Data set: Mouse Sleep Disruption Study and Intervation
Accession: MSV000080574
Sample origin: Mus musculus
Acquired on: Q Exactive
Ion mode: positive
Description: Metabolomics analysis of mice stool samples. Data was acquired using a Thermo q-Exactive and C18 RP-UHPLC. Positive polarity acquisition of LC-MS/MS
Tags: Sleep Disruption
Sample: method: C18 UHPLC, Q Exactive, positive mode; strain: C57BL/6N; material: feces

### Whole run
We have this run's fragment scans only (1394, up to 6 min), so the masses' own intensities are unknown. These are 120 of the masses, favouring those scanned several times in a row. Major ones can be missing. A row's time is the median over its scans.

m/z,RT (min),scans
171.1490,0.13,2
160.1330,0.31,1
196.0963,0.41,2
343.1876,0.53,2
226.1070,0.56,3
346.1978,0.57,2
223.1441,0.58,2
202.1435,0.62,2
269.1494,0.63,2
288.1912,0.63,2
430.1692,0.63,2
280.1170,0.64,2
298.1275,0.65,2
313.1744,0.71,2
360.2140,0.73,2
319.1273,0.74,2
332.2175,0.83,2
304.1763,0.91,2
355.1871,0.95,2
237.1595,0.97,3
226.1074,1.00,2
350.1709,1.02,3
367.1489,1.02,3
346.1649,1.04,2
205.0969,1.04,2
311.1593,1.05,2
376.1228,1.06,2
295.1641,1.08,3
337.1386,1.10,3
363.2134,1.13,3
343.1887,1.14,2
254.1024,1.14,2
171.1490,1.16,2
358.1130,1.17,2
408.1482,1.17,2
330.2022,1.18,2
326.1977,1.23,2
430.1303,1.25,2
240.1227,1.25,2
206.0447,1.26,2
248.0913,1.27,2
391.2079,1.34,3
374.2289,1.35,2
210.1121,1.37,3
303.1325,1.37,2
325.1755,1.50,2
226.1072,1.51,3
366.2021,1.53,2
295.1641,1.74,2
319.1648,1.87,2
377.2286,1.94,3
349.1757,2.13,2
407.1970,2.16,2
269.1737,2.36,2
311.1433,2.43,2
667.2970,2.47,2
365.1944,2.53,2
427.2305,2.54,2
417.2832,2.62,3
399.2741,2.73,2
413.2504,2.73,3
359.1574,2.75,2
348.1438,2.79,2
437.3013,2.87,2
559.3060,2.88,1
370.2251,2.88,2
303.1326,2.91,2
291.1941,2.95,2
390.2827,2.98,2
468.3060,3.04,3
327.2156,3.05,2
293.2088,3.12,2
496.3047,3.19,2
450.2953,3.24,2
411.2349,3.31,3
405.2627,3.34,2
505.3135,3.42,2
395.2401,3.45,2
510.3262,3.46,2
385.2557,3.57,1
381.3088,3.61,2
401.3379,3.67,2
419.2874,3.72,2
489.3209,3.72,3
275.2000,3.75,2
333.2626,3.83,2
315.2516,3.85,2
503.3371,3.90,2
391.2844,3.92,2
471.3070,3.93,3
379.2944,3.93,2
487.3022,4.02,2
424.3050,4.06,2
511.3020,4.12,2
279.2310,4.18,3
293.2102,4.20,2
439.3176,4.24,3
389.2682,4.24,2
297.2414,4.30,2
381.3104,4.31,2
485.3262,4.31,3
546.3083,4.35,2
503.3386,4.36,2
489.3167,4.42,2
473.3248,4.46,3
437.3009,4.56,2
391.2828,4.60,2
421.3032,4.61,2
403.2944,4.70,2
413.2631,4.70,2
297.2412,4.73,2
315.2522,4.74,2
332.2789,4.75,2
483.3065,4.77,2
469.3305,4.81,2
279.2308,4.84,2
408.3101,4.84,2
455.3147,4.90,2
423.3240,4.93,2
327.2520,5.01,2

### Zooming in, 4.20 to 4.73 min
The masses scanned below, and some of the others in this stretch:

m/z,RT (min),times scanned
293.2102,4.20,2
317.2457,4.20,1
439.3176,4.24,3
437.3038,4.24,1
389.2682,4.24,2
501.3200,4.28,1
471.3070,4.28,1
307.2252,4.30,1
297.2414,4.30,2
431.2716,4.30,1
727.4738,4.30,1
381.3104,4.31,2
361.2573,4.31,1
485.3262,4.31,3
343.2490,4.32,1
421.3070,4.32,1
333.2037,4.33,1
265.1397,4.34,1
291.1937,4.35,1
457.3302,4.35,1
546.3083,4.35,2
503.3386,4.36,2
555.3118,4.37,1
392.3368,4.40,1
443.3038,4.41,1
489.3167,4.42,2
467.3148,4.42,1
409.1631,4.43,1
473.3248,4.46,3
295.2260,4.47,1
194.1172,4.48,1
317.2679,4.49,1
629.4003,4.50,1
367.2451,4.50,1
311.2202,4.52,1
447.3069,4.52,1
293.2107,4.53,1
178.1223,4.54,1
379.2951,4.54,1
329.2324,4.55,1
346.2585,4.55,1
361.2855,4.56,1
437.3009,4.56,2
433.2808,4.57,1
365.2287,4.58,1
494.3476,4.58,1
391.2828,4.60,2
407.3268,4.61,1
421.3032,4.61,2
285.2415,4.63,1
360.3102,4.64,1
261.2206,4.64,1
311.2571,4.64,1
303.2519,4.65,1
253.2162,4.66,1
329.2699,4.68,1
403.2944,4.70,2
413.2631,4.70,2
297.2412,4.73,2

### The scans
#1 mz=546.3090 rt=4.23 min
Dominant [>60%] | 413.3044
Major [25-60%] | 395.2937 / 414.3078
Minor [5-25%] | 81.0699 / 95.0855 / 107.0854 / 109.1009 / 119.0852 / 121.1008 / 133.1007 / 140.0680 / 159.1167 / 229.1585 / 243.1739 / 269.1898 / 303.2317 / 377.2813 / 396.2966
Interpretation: Best ion formula, uncertain: C27H48NO8S+.

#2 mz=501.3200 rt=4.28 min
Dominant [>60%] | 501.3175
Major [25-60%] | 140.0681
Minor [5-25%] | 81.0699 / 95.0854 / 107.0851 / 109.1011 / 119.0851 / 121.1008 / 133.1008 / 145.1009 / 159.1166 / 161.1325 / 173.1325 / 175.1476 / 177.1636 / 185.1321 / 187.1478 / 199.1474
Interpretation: The ion is C30H45O6+.

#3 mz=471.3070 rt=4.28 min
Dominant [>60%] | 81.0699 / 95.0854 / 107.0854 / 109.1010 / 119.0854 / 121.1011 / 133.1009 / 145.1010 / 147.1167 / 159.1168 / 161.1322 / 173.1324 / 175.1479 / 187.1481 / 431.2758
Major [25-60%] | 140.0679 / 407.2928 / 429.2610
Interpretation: C29H43O5+; most likely C29H42O5 as [M+H]+. No structure assigned.

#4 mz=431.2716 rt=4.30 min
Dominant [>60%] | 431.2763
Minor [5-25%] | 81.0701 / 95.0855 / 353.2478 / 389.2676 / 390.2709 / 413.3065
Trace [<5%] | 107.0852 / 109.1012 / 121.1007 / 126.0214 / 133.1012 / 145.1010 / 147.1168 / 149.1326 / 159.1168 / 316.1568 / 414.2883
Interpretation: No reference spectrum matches. Formula: undetermined. Small ions: 159.1168 C12H15+, 109.1012 C8H13+, 107.0852 C8H11+, 95.0855 C7H11+, 81.0701 C6H9+.

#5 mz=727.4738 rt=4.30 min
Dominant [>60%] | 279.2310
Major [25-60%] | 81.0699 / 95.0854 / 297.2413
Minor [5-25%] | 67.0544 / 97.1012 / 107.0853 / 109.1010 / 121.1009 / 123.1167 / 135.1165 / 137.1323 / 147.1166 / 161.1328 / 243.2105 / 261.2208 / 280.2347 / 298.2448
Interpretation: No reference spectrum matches. Formula candidates: C43H67O9+, score 0.08. Small ions: 123.1167 C9H15+, 109.1010 C8H13+, 95.0854 C7H11+, 81.0699 C6H9+, 67.0544 C5H7+.

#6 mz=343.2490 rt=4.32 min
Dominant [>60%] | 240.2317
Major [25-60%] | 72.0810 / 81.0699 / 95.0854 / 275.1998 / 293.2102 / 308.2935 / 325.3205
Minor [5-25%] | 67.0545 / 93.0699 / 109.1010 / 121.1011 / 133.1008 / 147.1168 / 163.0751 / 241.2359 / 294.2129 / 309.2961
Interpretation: Assigned ions: 293.2102 C18H29O3+, 275.1998 C18H27O2+, 147.1168 C11H15+, 109.1010 C8H13+, 95.0854 C7H11+, 81.0699 C6H9+. C19H35O5+; most likely C19H34O5 as [M+H]+. No structure assigned.

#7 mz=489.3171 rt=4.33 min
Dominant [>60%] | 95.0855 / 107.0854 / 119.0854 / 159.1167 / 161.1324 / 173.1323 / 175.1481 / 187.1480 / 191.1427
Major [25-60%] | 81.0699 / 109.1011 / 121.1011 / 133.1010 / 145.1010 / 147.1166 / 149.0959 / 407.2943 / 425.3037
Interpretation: C29H45O6+; most likely C29H44O6 as [M+H]+. No structure assigned.
Chance of each structure for C29H44O6 [M+H]+: 0.16 CC1(C)CCC2(C(=O)O)CCC3=C(CCC4C3(C)CCC3C4(C)CC(O)C(O)C3(C)C(=O)O)C2C1; 0.84 something else

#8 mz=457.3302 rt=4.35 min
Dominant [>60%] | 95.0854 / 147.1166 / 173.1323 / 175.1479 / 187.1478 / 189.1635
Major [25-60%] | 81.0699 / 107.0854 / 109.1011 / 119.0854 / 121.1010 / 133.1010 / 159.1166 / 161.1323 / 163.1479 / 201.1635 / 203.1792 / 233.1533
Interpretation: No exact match. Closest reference: Asiatic Acid, CC1CCC2(C(=O)O)CCC3(C)C(=CCC4C5(C)CC(O)C(O)C(C)(CO)C5CCC43C)C2C1C ([M+H-H2O]+ 471.3469), shifted by -14.0157 (-CH2). (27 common, 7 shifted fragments) Ion formula C29H45O4+. The link is tentative.

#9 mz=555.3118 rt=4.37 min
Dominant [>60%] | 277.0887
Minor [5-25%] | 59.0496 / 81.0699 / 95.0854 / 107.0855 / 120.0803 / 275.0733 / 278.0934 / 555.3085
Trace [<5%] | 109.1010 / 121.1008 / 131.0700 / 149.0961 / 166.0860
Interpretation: Assigned product ions: 277.0887 C9H18NaO8+, 275.0733 C9H16NaO8+, 107.0855 C8H11+, 95.0854 C7H11+, 81.0699 C6H9+, 59.0496 C3H7O+. C27H48NaO10+; most likely C27H48O10 as [M+Na]+. No structure assigned.

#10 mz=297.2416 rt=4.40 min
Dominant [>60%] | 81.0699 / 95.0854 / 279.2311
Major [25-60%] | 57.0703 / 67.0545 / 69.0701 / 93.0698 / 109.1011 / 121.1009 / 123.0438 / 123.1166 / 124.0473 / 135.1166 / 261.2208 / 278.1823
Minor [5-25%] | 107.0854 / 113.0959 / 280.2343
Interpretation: Assigned ions: 279.2311 C18H31O2+, 95.0854 C7H11+. The ion is C18H33O3+.

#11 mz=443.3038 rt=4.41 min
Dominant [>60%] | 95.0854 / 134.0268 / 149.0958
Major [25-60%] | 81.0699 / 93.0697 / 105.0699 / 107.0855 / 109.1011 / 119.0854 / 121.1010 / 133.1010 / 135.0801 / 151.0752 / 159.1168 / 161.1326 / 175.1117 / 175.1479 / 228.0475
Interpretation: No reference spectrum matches. Formula: undetermined. Small ions: 109.1011 C8H13+, 107.0855 C8H11+, 95.0854 C7H11+, 93.0697 C7H9+, 81.0699 C6H9+.

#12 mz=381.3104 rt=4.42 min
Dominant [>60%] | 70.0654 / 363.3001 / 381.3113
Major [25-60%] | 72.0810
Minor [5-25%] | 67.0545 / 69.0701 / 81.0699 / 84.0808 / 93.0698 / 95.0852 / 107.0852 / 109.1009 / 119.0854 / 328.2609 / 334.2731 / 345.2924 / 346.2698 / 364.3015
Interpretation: Best ion formula, uncertain: C22H41N2O3+.

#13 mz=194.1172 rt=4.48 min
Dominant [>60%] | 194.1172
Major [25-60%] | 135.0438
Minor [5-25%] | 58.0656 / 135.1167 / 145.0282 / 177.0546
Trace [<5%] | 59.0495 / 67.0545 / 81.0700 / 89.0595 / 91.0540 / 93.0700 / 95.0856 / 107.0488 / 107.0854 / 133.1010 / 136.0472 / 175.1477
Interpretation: The ion is C11H16NO2+.
Chance of each structure for C11H16NO2 [M]+: 0.15 (4-carboxyphenyl)methyl-trimethylazanium, C[N+](C)(C)Cc1ccc(C(=O)O)cc1; 0.85 something else

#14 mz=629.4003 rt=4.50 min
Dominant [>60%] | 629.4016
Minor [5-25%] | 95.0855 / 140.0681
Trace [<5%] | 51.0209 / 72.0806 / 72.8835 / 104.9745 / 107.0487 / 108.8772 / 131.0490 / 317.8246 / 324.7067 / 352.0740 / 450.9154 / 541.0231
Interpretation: The ion is C35H58NaO8+. This ion alone may not settle the call.

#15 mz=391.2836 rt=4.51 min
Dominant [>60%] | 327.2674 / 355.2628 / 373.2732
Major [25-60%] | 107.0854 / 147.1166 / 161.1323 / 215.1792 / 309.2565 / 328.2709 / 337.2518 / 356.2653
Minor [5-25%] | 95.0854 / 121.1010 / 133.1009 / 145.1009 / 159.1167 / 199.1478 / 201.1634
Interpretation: C24H38O4, seen as [M+H]+. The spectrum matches 12-Ketolithocholic acid, CC(CCC(=O)O)C1CCC2C3CCC4CC(O)CCC4(C)C3CC(=O)C12C (MSI level 2). (Steroids and steroid derivatives)

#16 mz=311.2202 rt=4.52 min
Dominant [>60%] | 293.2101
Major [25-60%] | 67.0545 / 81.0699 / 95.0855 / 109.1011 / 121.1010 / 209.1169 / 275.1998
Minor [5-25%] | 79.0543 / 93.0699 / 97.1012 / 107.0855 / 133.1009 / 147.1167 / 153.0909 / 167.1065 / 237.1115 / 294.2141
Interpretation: The ion is C18H31O4+.

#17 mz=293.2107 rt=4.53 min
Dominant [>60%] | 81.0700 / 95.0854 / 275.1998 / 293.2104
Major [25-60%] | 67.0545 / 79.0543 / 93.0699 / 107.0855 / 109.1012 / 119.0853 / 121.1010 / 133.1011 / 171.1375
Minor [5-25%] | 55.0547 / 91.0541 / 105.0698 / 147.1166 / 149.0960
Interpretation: The ion is C18H29O3+. Class: Fatty Acyls.

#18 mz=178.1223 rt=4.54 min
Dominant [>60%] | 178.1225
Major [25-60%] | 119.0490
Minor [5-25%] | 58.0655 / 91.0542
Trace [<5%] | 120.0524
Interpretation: The ion is C11H16NO+. Class: Benzene and substituted derivatives.
Chance of each structure for C11H16NO [M]+: 0.34 (3-formylphenyl)methyl-trimethylazanium, C[N+](C)(C)Cc1cccc(C=O)c1; 0.27 (2-formylphenyl)methyl-trimethylazanium, C[N+](C)(C)Cc1ccccc1C=O; 0.16 trimethyl(phenacyl)azanium, C[N+](C)(C)CC(=O)c1ccccc1; 0.04 (4-formylphenyl)methyl-trimethylazanium, C[N+](C)(C)Cc1ccc(C=O)cc1; 0.19 something else

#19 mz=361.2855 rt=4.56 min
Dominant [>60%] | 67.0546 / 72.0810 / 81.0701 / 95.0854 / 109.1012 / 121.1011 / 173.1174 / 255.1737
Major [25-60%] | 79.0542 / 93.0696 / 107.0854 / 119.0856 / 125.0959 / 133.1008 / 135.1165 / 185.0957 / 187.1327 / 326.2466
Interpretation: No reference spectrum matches. Formula candidates: C22H37N2O2+, score 0.26. Small ions: 109.1012 C8H13+, 95.0854 C7H11+, 81.0701 C6H9+, 72.0810 C4H10N+, 67.0546 C5H7+.

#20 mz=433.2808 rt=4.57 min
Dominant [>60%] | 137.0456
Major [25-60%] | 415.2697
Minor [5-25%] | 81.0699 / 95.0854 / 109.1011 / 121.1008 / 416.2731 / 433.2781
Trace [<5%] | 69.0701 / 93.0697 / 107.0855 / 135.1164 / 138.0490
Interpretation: C23H37N4O4+; most likely C23H36N4O4 as [M+H]+. No structure assigned.

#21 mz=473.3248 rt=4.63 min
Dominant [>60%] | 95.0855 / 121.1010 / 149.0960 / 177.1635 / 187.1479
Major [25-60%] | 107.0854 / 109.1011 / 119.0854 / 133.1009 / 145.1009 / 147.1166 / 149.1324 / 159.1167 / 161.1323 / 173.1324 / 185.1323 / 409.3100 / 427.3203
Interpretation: Fragments: 177.1635 C13H21+, 149.0960 C10H13O+, 95.0855 C7H11+. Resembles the [M+H]+ spectrum of Platanic acid (CC(=O)C1CCC2(C(=O)O)CCC3(C)C(CCC4C5(C)CCC(O)C(C)(C)C5CCC43C)C12, m/z 459.3469); the precursor differs by +O -H2. 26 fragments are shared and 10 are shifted. So [M+H]+ of C29H44O5. Most simply CH2 oxidized to a carbonyl, position undetermined. The formula is firmer than the structure.

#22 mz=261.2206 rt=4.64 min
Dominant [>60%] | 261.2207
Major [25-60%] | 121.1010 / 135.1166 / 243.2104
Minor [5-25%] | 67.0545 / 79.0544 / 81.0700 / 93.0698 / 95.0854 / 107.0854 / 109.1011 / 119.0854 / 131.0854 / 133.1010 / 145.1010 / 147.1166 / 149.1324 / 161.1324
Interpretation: The ion is C18H29O+.

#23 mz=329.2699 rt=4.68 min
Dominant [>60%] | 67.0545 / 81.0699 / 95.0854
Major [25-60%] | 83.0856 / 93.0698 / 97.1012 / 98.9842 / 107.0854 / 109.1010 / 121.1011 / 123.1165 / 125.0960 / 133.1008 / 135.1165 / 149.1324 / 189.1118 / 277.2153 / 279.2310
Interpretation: Fragments: 279.2310 C18H31O2+, 95.0854 C7H11+, 81.0699 C6H9+, 67.0545 C5H7+. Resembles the [M+H]+ spectrum of FA 18:1;O2 (m/z 315.2530); the precursor differs by +CH2. 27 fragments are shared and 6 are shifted. That gives C19H36O4 ([M+H]+). The scaffold is a hypothesis.

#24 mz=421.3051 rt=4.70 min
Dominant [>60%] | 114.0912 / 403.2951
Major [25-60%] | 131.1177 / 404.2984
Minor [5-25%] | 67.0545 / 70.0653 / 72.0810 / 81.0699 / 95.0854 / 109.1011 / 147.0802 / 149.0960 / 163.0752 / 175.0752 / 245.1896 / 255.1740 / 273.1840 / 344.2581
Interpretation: Assigned ions: 403.2951 C24H39N2O3+, 131.1177 C6H15N2O+, 114.0912 C6H12NO+, 81.0699 C6H9+. C24H41N2O4+; most likely C24H40N2O4 as [M+H]+. No structure assigned.

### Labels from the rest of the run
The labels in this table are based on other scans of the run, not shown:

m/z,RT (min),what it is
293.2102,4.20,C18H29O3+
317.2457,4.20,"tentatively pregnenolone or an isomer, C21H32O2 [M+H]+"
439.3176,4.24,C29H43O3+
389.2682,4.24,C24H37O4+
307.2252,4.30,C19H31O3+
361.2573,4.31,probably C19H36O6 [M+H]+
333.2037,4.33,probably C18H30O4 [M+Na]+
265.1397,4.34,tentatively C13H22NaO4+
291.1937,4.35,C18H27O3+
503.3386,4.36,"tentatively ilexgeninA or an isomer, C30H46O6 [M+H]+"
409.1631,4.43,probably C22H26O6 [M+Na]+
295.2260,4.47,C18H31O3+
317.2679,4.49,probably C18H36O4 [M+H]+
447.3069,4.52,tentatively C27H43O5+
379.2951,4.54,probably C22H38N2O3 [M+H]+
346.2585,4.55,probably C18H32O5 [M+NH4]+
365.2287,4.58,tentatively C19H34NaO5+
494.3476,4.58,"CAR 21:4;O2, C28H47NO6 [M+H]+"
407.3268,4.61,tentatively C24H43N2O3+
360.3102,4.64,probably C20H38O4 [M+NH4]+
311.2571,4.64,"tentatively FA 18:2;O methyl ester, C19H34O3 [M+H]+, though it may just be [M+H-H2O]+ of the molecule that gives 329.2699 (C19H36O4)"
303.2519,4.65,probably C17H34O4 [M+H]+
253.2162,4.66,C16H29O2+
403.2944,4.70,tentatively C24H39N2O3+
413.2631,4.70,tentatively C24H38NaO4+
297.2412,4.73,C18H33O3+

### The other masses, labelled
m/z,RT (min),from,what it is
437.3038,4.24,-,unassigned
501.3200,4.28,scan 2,C30H45O6+
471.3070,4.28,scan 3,probably C29H42O5 [M+H]+
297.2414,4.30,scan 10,C18H33O3+
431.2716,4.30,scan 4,unassigned
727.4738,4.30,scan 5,unassigned
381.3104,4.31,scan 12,tentatively C22H41N2O3+
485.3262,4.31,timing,probably [M+H-H2O]+ of the molecule that gives 503.3386 (tentatively ilexgeninA or an isomer)
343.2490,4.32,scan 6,probably C19H34O5 [M+H]+
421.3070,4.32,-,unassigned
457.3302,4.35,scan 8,C29H45O4+
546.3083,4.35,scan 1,tentatively C27H48NO8S+
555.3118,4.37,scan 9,probably C27H48O10 [M+Na]+
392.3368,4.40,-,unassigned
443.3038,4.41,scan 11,unassigned
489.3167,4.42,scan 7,probably C29H44O6 [M+H]+
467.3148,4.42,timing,probably [M+H-2H2O]+ of the molecule that gives 503.3386 (tentatively ilexgeninA or an isomer)
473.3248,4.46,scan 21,probably C29H44O5 [M+H]+
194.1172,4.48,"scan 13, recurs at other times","C11H16NO2+ (perhaps background, or a peak's tail)"
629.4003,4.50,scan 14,probably C35H58NaO8+
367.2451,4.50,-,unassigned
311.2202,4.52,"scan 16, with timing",probably [M+H-H2O]+ of the molecule that gives 346.2585 (C18H32O5)
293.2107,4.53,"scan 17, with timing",probably [M+H-2H2O]+ of the molecule that gives 346.2585 (C18H32O5)
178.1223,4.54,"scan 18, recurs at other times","C11H16NO+ (perhaps background, or a peak's tail)"
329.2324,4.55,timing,probably [M+H]+ of the molecule that gives 346.2585 (C18H32O5)
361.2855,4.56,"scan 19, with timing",probably [M+H-H2O]+ of the molecule that gives 379.2951 (C22H38N2O3)
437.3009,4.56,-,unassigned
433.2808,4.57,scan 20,probably C23H36N4O4 [M+H]+
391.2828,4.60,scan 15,"putatively 12-Ketolithocholic acid, C24H38O4 [M+H]+"
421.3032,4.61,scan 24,probably C24H40N2O4 [M+H]+
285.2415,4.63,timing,probably [M+H-H2O]+ of the molecule that gives 303.2519 (C17H34O4)
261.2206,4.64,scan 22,C18H29O+
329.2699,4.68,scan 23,probably C19H36O4 [M+H]+

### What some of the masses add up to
- At 4.36 min, 3 masses probably come from one molecule, tentatively ilexgeninA or an isomer (C30H46O6): 503.3386 [M+H]+, 485.3262 [M+H-H2O]+ and 467.3148 [M+H-2H2O]+.
- At 4.54 min, 2 masses probably come from one molecule, C22H38N2O3: 379.2951 [M+H]+ and 361.2855 [M+H-H2O]+.
- At 4.55 min, 4 masses probably come from one molecule, C18H32O5: 346.2585 [M+NH4]+, 329.2324 [M+H]+, 311.2202 [M+H-H2O]+ and 293.2107 [M+H-2H2O]+.
- At 4.65 min, 2 masses probably come from one molecule, C17H34O4: 303.2519 [M+H]+ and 285.2415 [M+H-H2O]+.